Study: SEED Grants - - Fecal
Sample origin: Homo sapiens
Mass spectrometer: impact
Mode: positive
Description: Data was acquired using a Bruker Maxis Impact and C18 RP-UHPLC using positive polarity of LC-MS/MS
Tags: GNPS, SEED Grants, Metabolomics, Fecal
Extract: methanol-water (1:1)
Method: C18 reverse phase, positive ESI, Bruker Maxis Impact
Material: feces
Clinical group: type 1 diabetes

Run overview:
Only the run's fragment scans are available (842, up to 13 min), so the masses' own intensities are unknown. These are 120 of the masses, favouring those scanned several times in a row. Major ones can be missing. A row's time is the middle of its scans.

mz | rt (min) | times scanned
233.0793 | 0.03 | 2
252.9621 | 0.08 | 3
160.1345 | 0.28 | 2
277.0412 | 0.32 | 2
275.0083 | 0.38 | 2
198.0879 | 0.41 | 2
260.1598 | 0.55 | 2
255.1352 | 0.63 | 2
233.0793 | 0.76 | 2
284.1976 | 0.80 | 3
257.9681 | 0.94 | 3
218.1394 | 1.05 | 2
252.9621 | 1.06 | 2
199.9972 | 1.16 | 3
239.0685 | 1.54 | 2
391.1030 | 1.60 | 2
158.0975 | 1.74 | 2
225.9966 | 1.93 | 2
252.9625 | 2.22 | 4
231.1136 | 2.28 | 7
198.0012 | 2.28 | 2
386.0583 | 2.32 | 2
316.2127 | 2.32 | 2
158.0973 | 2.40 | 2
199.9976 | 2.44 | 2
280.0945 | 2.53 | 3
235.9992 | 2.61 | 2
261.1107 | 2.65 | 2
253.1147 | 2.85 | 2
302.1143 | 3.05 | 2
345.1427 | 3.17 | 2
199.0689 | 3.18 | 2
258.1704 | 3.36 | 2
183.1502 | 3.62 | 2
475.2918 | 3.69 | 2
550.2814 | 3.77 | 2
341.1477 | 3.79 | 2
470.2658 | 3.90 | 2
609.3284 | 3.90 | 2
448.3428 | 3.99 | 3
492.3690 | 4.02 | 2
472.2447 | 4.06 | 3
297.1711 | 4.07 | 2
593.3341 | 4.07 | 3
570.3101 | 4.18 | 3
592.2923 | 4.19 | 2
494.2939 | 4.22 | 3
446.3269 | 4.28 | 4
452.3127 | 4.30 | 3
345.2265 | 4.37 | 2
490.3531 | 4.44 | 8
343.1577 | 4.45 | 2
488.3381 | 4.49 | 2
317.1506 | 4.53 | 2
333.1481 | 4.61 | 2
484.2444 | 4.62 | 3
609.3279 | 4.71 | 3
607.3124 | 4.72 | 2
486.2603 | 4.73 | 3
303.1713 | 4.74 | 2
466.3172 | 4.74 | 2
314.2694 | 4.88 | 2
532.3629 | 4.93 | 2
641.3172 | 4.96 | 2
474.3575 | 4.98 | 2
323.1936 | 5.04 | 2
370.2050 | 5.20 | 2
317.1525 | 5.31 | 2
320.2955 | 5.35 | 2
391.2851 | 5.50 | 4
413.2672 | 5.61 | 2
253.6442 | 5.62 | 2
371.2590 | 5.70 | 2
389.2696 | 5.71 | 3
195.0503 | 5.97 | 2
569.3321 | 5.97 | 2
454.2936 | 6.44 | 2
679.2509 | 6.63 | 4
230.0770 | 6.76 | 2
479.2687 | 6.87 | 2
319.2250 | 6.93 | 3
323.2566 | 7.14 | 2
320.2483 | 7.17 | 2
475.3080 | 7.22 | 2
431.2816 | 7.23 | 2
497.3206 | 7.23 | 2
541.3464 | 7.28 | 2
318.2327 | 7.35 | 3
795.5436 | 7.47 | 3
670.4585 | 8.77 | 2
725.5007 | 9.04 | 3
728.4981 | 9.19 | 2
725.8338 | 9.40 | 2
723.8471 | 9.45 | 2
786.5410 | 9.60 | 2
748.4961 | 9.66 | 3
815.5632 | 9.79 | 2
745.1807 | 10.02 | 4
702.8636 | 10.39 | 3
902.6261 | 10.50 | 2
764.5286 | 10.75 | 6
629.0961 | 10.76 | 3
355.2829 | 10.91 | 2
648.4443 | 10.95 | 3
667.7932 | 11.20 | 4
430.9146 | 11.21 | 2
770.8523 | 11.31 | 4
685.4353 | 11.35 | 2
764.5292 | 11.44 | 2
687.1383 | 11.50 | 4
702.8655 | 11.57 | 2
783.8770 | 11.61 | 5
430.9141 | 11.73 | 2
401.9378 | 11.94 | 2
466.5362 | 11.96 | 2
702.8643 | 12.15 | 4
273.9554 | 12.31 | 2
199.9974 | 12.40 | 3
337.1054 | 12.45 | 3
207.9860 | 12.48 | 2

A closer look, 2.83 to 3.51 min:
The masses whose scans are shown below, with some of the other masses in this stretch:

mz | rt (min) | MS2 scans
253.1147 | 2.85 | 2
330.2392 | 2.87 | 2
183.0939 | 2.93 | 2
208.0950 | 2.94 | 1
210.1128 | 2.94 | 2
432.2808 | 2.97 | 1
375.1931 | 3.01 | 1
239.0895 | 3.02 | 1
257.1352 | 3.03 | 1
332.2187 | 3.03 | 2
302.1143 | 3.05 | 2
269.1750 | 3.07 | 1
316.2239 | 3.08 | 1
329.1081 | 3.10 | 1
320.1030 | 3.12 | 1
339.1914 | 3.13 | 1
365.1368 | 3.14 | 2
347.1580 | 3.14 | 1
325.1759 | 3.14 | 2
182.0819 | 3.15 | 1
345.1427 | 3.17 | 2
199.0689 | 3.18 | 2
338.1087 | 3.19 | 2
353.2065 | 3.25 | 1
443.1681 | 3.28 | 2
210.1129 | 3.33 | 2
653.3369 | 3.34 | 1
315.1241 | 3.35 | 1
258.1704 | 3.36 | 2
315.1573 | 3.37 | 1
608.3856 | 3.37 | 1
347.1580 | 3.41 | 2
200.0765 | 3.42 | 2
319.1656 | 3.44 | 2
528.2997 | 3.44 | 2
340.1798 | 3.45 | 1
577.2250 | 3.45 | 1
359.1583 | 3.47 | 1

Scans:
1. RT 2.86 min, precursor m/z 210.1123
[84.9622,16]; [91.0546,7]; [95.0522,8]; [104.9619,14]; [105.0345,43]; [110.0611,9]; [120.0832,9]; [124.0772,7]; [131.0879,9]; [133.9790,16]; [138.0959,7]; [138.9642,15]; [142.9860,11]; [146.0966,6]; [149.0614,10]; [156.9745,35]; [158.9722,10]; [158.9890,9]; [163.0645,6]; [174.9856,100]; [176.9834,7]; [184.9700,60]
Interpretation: Best ion formula, uncertain: C11H16NO3+. Much of the strong signal is not assigned to this ion.

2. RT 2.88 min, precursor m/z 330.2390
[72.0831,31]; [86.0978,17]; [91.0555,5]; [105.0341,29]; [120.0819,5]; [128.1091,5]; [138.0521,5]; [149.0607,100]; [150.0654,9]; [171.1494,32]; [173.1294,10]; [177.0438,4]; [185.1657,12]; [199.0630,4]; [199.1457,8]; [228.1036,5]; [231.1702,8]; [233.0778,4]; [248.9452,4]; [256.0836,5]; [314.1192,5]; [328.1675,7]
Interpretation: Ion C16H32N3O4+, likely [M+H]+ of C16H31N3O4; structure open.
Chance of each structure for C16H31N3O4 [M+H]+: Val-Val-Ile, CCC(C)C(NC(=O)C(NC(=O)C(N)C(C)C)C(C)C)C(=O)O (0.07); Val-Val-Leu, CC(C)CC(NC(=O)C(NC(=O)C(N)C(C)C)C(C)C)C(=O)O (0.05); other (0.88)
Assigned peaks: m/z 86.0978 C5H12N+; m/z 91.0555 C7H7+; m/z 105.0341 C7H5O+; m/z 120.0819 C8H10N+; m/z 149.0607 C9H9O2+; m/z 171.1494 C9H19N2O+; m/z 173.1294 C8H17N2O2+; m/z 185.1657 C10H21N2O+; m/z 199.1457 C10H19N2O2+; m/z 231.1702 C11H23N2O3+ (loss of C5H9NO)

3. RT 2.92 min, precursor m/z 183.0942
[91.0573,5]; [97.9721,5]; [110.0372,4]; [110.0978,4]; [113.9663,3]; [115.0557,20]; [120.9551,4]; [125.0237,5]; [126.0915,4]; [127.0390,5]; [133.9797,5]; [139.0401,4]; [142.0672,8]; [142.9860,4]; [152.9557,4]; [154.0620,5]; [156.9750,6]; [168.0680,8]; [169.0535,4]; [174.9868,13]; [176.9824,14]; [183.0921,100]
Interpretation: Fragments with one fitting formula: 115.0557 C9H7+. Formula: undetermined. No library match.

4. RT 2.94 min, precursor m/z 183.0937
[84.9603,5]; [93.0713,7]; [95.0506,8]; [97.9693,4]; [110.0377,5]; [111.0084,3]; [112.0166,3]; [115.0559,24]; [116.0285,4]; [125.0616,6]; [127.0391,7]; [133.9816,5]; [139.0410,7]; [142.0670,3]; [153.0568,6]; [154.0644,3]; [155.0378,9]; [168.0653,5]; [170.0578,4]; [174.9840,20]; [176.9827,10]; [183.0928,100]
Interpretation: Fragments with one fitting formula: 142.0670 C10H8N+, 115.0559 C9H7+, 93.0713 C7H9+. Formula: undetermined. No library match.

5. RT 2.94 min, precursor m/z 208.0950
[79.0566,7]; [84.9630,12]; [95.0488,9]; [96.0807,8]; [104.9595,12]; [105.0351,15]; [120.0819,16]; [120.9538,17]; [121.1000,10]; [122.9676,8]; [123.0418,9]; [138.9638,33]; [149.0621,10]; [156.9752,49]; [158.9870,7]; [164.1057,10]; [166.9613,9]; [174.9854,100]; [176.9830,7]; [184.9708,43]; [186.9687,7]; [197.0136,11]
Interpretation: The ion is C9H15NNaO3+. Another ion of the same compound would help confirm this. Much of the strong signal is not assigned to this ion.

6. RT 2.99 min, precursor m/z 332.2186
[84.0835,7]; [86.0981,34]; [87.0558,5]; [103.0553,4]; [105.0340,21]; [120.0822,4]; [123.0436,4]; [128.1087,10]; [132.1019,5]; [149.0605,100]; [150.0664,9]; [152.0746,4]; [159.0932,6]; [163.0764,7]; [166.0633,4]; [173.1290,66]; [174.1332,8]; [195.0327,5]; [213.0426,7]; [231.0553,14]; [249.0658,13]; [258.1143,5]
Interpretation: Ion C15H30N3O5+, likely [M+H]+ of C15H29N3O5; structure open.
Chance of each structure for C15H29N3O5 [M+H]+: Ser-Leu-Leu, CC(C)CC(NC(=O)C(CC(C)C)NC(=O)C(N)CO)C(=O)O (0.15); Ser-Ile-Leu, CCC(C)C(NC(=O)C(N)CO)C(=O)NC(CC(C)C)C(=O)O (0.05); Ser-Leu-Ile, CCC(C)C(NC(=O)C(CC(C)C)NC(=O)C(N)CO)C(=O)O (0.04); Ser-Ile-Ile, CCC(C)C(NC(=O)C(NC(=O)C(N)CO)C(C)CC)C(=O)O (0.04); other (0.72)
Assigned peaks: m/z 87.0558 C3H7N2O+; m/z 103.0553 C8H7+; m/z 105.0340 C7H5O+; m/z 120.0822 C8H10N+; m/z 128.1087 C7H14NO+; m/z 132.1019 C6H14NO2+; m/z 149.0605 C9H9O2+; m/z 159.0932 C10H11N2+; m/z 163.0764 C10H11O2+; m/z 173.1290 C8H17N2O2+

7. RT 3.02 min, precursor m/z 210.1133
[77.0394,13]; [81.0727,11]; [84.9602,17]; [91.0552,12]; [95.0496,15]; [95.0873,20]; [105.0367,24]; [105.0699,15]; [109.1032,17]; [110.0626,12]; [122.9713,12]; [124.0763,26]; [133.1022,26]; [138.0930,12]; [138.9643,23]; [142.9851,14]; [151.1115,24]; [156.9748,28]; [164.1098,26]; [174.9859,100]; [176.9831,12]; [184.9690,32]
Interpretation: Ion C11H16NO3+, likely [M+H]+ of C11H15NO3; structure open. Much of the strong signal is not assigned to this ion.

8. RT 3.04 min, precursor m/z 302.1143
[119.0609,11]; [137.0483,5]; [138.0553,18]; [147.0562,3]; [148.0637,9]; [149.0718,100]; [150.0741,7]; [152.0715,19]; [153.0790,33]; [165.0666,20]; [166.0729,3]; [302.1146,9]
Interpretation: [M+H]+ of C15H15N3O4; best candidate, uncertain: Cc1ncc(CO)c(C=NNc2ccc(C(=O)O)cc2)c1O.
Chance of each structure for C15H15N3O4 [M+H]+: Cc1ncc(CO)c(C=NNc2ccc(C(=O)O)cc2)c1O (0.54); Cc1ncc(CO)c(C=NN=Cc2ccc(O)c(O)c2)c1O (0.06); Cc1ncc(CO)c(C=NNC(=O)c2ccc(O)cc2)c1O (0.04); Cc1ncc(CO)c(C=NNc2cccc(C(=O)O)c2)c1O (0.03); other (0.33)
Assigned peaks: m/z 119.0609 C7H7N2+; m/z 138.0553 C7H8NO2+; m/z 149.0718 C8H9N2O+; m/z 152.0715 C8H10NO2+; m/z 153.0790 C8H11NO2+•; m/z 165.0666 C8H9N2O2+; m/z 302.1146 C15H16N3O4+ precursor

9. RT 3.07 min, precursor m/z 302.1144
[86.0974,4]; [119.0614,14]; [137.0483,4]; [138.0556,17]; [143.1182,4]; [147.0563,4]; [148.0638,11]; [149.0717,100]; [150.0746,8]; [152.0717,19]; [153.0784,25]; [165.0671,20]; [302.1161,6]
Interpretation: [M+H]+ of C15H15N3O4; best candidate, uncertain: Cc1ncc(CO)c(C=NNc2ccc(C(=O)O)cc2)c1O.
Chance of each structure for C15H15N3O4 [M+H]+: Cc1ncc(CO)c(C=NNc2ccc(C(=O)O)cc2)c1O (0.52); Cc1ncc(CO)c(C=NN=Cc2ccc(O)c(O)c2)c1O (0.08); other (0.40)
Assigned peaks: m/z 119.0614 C7H7N2+; m/z 138.0556 C7H8NO2+; m/z 148.0638 C8H8N2O+•; m/z 149.0717 C8H9N2O+; m/z 152.0717 C8H10NO2+; m/z 153.0784 C8H11NO2+•; m/z 165.0671 C8H9N2O2+; m/z 302.1161 C15H16N3O4+ precursor

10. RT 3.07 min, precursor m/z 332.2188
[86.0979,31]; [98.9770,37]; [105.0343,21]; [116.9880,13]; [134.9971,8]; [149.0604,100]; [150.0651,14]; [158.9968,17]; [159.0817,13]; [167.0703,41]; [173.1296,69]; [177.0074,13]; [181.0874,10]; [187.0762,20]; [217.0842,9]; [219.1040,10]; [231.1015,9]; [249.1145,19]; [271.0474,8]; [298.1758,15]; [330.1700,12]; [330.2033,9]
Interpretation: Best ion formula, uncertain: C15H30N3O5+.
Chance of each structure for C15H29N3O5 [M+H]+: Marimastat, CNC(=O)C(NC(=O)C(CC(C)C)C(O)C(=O)NO)C(C)(C)C (0.18); Ser-Leu-Leu, CC(C)CC(NC(=O)C(CC(C)C)NC(=O)C(N)CO)C(=O)O (0.04); Ser-Ile-Ile, CCC(C)C(NC(=O)C(NC(=O)C(N)CO)C(C)CC)C(=O)O (0.04); other (0.74)
Assigned peaks: m/z 86.0979 C5H12N+; m/z 105.0343 C7H5O+; m/z 149.0604 C9H9O2+; m/z 159.0817 C11H11O+; m/z 167.0703 C9H11O3+; m/z 173.1296 C8H17N2O2+; m/z 181.0874 C10H13O3+; m/z 217.0842 C8H13N2O5+; m/z 298.1758 C14H24N3O4+

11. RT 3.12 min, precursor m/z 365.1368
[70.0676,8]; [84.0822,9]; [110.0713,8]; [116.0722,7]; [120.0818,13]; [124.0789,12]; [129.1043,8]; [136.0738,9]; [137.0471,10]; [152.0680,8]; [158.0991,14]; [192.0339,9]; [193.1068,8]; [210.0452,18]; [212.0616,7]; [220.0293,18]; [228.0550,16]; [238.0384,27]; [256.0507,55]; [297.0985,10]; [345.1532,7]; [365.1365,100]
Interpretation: Fragments with one fitting formula: 120.0818 C8H10N+, 116.0722 C5H10NO2+, 84.0822 C5H10N+. Possible markers: 120.0818 (phenylalanine immonium), 84.0822 (lysine or pipecolate immonium). Formula: undetermined. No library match.

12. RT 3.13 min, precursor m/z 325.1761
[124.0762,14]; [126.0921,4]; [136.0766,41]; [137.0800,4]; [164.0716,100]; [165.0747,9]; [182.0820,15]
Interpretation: Best ion formula, uncertain: C16H25N2O5+. The call may need more than this one scan.
Assigned peaks: m/z 124.0762 C7H10NO+; m/z 136.0766 C8H10NO+; m/z 164.0716 C9H10NO2+; m/z 182.0820 C9H12NO3+

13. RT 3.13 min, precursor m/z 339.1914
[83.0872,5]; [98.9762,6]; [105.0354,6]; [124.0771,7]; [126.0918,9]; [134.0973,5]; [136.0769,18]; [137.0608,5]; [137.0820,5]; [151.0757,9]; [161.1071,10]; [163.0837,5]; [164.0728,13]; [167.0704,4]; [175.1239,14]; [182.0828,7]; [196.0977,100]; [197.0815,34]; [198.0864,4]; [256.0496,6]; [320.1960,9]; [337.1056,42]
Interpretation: Fragments with one fitting formula: 124.0771 C7H10NO+, 83.0872 C6H11+. Formula: undetermined. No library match.

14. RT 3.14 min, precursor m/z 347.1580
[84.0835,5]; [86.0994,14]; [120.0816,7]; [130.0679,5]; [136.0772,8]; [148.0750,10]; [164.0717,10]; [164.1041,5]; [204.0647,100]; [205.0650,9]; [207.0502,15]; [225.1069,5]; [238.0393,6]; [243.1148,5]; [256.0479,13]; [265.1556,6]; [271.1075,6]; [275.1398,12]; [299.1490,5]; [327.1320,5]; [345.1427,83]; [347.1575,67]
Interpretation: Fragments with one fitting formula: 136.0772 C8H10NO+, 120.0816 C8H10N+. Formula: undetermined. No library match.

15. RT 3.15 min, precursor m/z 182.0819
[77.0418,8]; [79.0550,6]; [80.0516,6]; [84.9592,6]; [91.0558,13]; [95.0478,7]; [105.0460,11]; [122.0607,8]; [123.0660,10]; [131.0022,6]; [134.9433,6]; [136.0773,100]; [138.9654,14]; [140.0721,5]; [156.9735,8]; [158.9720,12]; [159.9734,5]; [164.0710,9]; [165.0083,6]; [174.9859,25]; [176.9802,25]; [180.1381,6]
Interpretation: Ion C9H12NO3+, likely [M+H]+ of C9H11NO3; structure open.
Chance of each structure for C9H11NO3 [M+H]+: 3-Hydroxyphenylalanine, NC(Cc1cccc(O)c1)C(=O)O (0.14); other (0.86)
Assigned peaks: m/z 79.0550 C6H7+; m/z 91.0558 C7H7+ (loss of C2H5NO3); m/z 122.0607 C7H8NO+ (loss of C2H4O2); m/z 136.0773 C8H10NO+ (loss of CH2O2); m/z 140.0721 C7H10NO2+ (loss of C2H2O); m/z 164.0710 C9H10NO2+ (loss of H2O)

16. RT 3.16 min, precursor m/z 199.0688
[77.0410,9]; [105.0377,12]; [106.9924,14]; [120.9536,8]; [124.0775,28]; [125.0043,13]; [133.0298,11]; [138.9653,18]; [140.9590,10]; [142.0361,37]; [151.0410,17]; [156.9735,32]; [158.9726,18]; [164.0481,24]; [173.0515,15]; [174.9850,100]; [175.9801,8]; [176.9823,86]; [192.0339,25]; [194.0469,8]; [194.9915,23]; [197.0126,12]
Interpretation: Fragments with one fitting formula: 124.0775 C7H10NO+. Formula: undetermined. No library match.

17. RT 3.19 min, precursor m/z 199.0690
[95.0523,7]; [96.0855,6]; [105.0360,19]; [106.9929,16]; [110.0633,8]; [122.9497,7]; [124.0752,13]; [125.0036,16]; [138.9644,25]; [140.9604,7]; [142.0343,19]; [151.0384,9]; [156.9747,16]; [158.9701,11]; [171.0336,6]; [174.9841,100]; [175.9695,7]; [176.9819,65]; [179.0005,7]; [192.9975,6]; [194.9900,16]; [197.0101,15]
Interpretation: Formula: undetermined. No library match.

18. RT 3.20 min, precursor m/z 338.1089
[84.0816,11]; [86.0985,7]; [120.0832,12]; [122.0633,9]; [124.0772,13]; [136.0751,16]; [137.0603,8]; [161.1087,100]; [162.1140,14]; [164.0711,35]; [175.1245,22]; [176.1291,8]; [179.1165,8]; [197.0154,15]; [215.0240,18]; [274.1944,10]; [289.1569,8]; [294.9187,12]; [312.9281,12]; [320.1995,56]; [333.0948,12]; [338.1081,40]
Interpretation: Fragments with one fitting formula: 124.0772 C7H10NO+, 84.0816 C5H10N+. Formula: undetermined. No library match.

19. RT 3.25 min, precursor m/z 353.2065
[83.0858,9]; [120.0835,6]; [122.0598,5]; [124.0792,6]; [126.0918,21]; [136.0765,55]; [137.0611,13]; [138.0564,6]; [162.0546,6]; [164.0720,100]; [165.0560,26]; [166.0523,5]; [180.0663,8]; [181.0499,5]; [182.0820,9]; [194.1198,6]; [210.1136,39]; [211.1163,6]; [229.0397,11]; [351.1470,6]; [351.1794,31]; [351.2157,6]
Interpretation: Fragments with one fitting formula: 138.0564 C7H8NO2+, 83.0858 C6H11+. Formula: undetermined. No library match.

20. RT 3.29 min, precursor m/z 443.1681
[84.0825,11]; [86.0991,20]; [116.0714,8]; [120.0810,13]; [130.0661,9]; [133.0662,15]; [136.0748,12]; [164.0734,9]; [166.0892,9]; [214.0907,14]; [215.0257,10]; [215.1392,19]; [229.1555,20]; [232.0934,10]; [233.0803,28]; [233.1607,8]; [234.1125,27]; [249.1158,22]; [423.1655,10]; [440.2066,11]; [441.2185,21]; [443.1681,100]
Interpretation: Fragments with one fitting formula: 130.0661 C9H8N+, 120.0810 C8H10N+, 116.0714 C5H10NO2+. Possible markers: 130.0661 (indole methylene), 120.0810 (phenylalanine immonium). Formula: undetermined. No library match.

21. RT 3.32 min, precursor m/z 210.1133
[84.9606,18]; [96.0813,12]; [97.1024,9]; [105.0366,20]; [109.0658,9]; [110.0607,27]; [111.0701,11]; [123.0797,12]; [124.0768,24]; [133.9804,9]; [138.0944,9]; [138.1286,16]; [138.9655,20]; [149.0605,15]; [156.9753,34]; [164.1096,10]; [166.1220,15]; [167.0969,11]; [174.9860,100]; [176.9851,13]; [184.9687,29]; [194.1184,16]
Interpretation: Ion C11H16NO3+, likely [M+H]+ of C11H15NO3; structure open. Much of the strong signal is not assigned to this ion.

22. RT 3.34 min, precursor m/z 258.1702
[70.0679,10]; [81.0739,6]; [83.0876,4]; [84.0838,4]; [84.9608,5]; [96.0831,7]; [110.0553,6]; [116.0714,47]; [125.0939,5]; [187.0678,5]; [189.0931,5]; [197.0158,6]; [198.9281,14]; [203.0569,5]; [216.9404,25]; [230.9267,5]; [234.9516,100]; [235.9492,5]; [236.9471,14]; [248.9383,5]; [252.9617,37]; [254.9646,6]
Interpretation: Best ion formula, uncertain: C13H24NO4+. The call may need more than this one scan. Much of the strong signal is not assigned to this ion.

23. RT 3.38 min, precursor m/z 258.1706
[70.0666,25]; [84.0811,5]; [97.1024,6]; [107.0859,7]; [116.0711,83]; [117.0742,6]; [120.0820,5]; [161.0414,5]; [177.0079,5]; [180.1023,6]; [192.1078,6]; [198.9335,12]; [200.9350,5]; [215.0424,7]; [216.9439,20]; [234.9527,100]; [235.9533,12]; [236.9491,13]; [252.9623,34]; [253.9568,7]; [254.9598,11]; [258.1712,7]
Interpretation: Best ion formula, uncertain: C13H24NO4+. The call may need more than this one scan. Much of the strong signal is not assigned to this ion.

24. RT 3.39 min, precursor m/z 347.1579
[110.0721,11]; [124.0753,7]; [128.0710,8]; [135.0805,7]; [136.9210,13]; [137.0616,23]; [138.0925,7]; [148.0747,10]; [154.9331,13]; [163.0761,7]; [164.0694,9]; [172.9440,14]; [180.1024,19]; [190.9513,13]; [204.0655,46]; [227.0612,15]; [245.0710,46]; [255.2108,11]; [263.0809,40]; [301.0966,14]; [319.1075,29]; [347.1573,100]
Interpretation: Fragments with one fitting formula: 137.0616 C8H9O2+. Formula: undetermined. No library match.

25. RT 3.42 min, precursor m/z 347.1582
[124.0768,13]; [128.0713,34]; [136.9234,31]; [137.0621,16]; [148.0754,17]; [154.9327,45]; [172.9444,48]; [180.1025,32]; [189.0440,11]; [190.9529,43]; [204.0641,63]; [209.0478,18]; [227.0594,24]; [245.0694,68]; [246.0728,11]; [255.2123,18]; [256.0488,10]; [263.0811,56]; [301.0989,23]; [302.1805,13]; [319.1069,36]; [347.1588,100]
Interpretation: Formula: undetermined. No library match.

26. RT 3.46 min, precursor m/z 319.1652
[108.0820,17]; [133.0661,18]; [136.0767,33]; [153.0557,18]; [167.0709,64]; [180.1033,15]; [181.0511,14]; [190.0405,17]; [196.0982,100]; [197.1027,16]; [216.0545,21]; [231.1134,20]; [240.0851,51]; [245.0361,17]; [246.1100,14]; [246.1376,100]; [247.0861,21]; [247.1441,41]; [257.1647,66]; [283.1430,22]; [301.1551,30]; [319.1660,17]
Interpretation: Ion C17H23N2O4+, likely [M+H]+ of C17H22N2O4; structure open. A better scan would help confirm this.
Assigned peaks: m/z 108.0820 C7H10N+; m/z 133.0661 C9H9O+; m/z 136.0767 C8H10NO+; m/z 153.0557 C8H9O3+; m/z 167.0709 C9H11O3+; m/z 180.1033 C10H14NO2+; m/z 181.0511 C9H9O4+; m/z 196.0982 C10H14NO3+; m/z 216.0545 C11H8N2O3+•; m/z 231.1134 C13H15N2O2+ (loss of C4H8O2); m/z 246.1376 C14H18N2O2+•; m/z 247.0861 C13H13NO4+•; m/z 247.1441 C14H19N2O2+ (loss of C3H4O2); m/z 257.1647 C16H21N2O+ (loss of CH2O3); m/z 301.1551 C17H21N2O3+ (loss of H2O); m/z 319.1660 C17H23N2O4+ precursor

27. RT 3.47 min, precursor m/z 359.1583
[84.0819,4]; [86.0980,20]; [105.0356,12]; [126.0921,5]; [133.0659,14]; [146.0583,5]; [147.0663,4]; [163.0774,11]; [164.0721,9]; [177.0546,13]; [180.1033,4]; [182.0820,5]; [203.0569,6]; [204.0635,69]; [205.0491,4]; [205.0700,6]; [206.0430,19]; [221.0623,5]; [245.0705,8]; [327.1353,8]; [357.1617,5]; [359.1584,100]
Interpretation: Fragments with one fitting formula: 86.0980 C5H12N+, 84.0819 C5H10N+. Possible markers: 86.0980 (leucine or isoleucine immonium). Formula: undetermined. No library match.

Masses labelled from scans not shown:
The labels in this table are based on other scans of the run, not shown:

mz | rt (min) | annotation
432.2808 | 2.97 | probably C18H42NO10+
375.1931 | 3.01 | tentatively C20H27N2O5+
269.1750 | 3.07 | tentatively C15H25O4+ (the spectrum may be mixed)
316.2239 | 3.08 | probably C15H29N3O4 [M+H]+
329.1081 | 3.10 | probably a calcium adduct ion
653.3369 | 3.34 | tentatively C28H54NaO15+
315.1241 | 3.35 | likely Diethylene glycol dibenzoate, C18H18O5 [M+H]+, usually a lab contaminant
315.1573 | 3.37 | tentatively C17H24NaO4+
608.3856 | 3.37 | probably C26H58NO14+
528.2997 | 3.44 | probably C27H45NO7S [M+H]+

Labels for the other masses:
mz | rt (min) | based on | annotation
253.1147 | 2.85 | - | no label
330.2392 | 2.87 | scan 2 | probably C16H31N3O4 [M+H]+
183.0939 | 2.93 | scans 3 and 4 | no label
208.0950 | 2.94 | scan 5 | probably C9H15NNaO3+ (the spectrum may be mixed)
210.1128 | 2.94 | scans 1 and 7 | probably C11H15NO3 [M+H]+ (the spectrum may be mixed)
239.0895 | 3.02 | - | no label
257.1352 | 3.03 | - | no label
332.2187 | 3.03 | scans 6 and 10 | probably C15H29N3O5 [M+H]+
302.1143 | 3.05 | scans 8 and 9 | tentatively Cc1ncc(CO)c(C=NNc2ccc(C(=O)O)cc2)c1O, C15H15N3O4 [M+H]+
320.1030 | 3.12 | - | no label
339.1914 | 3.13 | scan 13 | no label
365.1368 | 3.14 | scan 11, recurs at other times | no label (perhaps background, or a peak's tail)
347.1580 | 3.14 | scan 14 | no label
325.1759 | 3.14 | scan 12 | tentatively C16H25N2O5+
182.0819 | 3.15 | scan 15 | probably C9H11NO3 [M+H]+
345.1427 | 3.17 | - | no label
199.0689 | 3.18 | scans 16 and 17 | no label
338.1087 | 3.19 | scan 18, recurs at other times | no label (perhaps background, or a peak's tail)
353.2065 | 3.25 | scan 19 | no label
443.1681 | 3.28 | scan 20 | no label
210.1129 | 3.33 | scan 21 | probably C11H15NO3 [M+H]+ (the spectrum may be mixed)
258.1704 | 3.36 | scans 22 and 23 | tentatively C13H24NO4+ (the spectrum may be mixed)
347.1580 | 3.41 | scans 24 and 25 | no label
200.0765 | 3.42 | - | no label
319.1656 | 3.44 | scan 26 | probably C17H22N2O4 [M+H]+
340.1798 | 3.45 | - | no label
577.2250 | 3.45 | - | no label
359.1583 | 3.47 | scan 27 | no label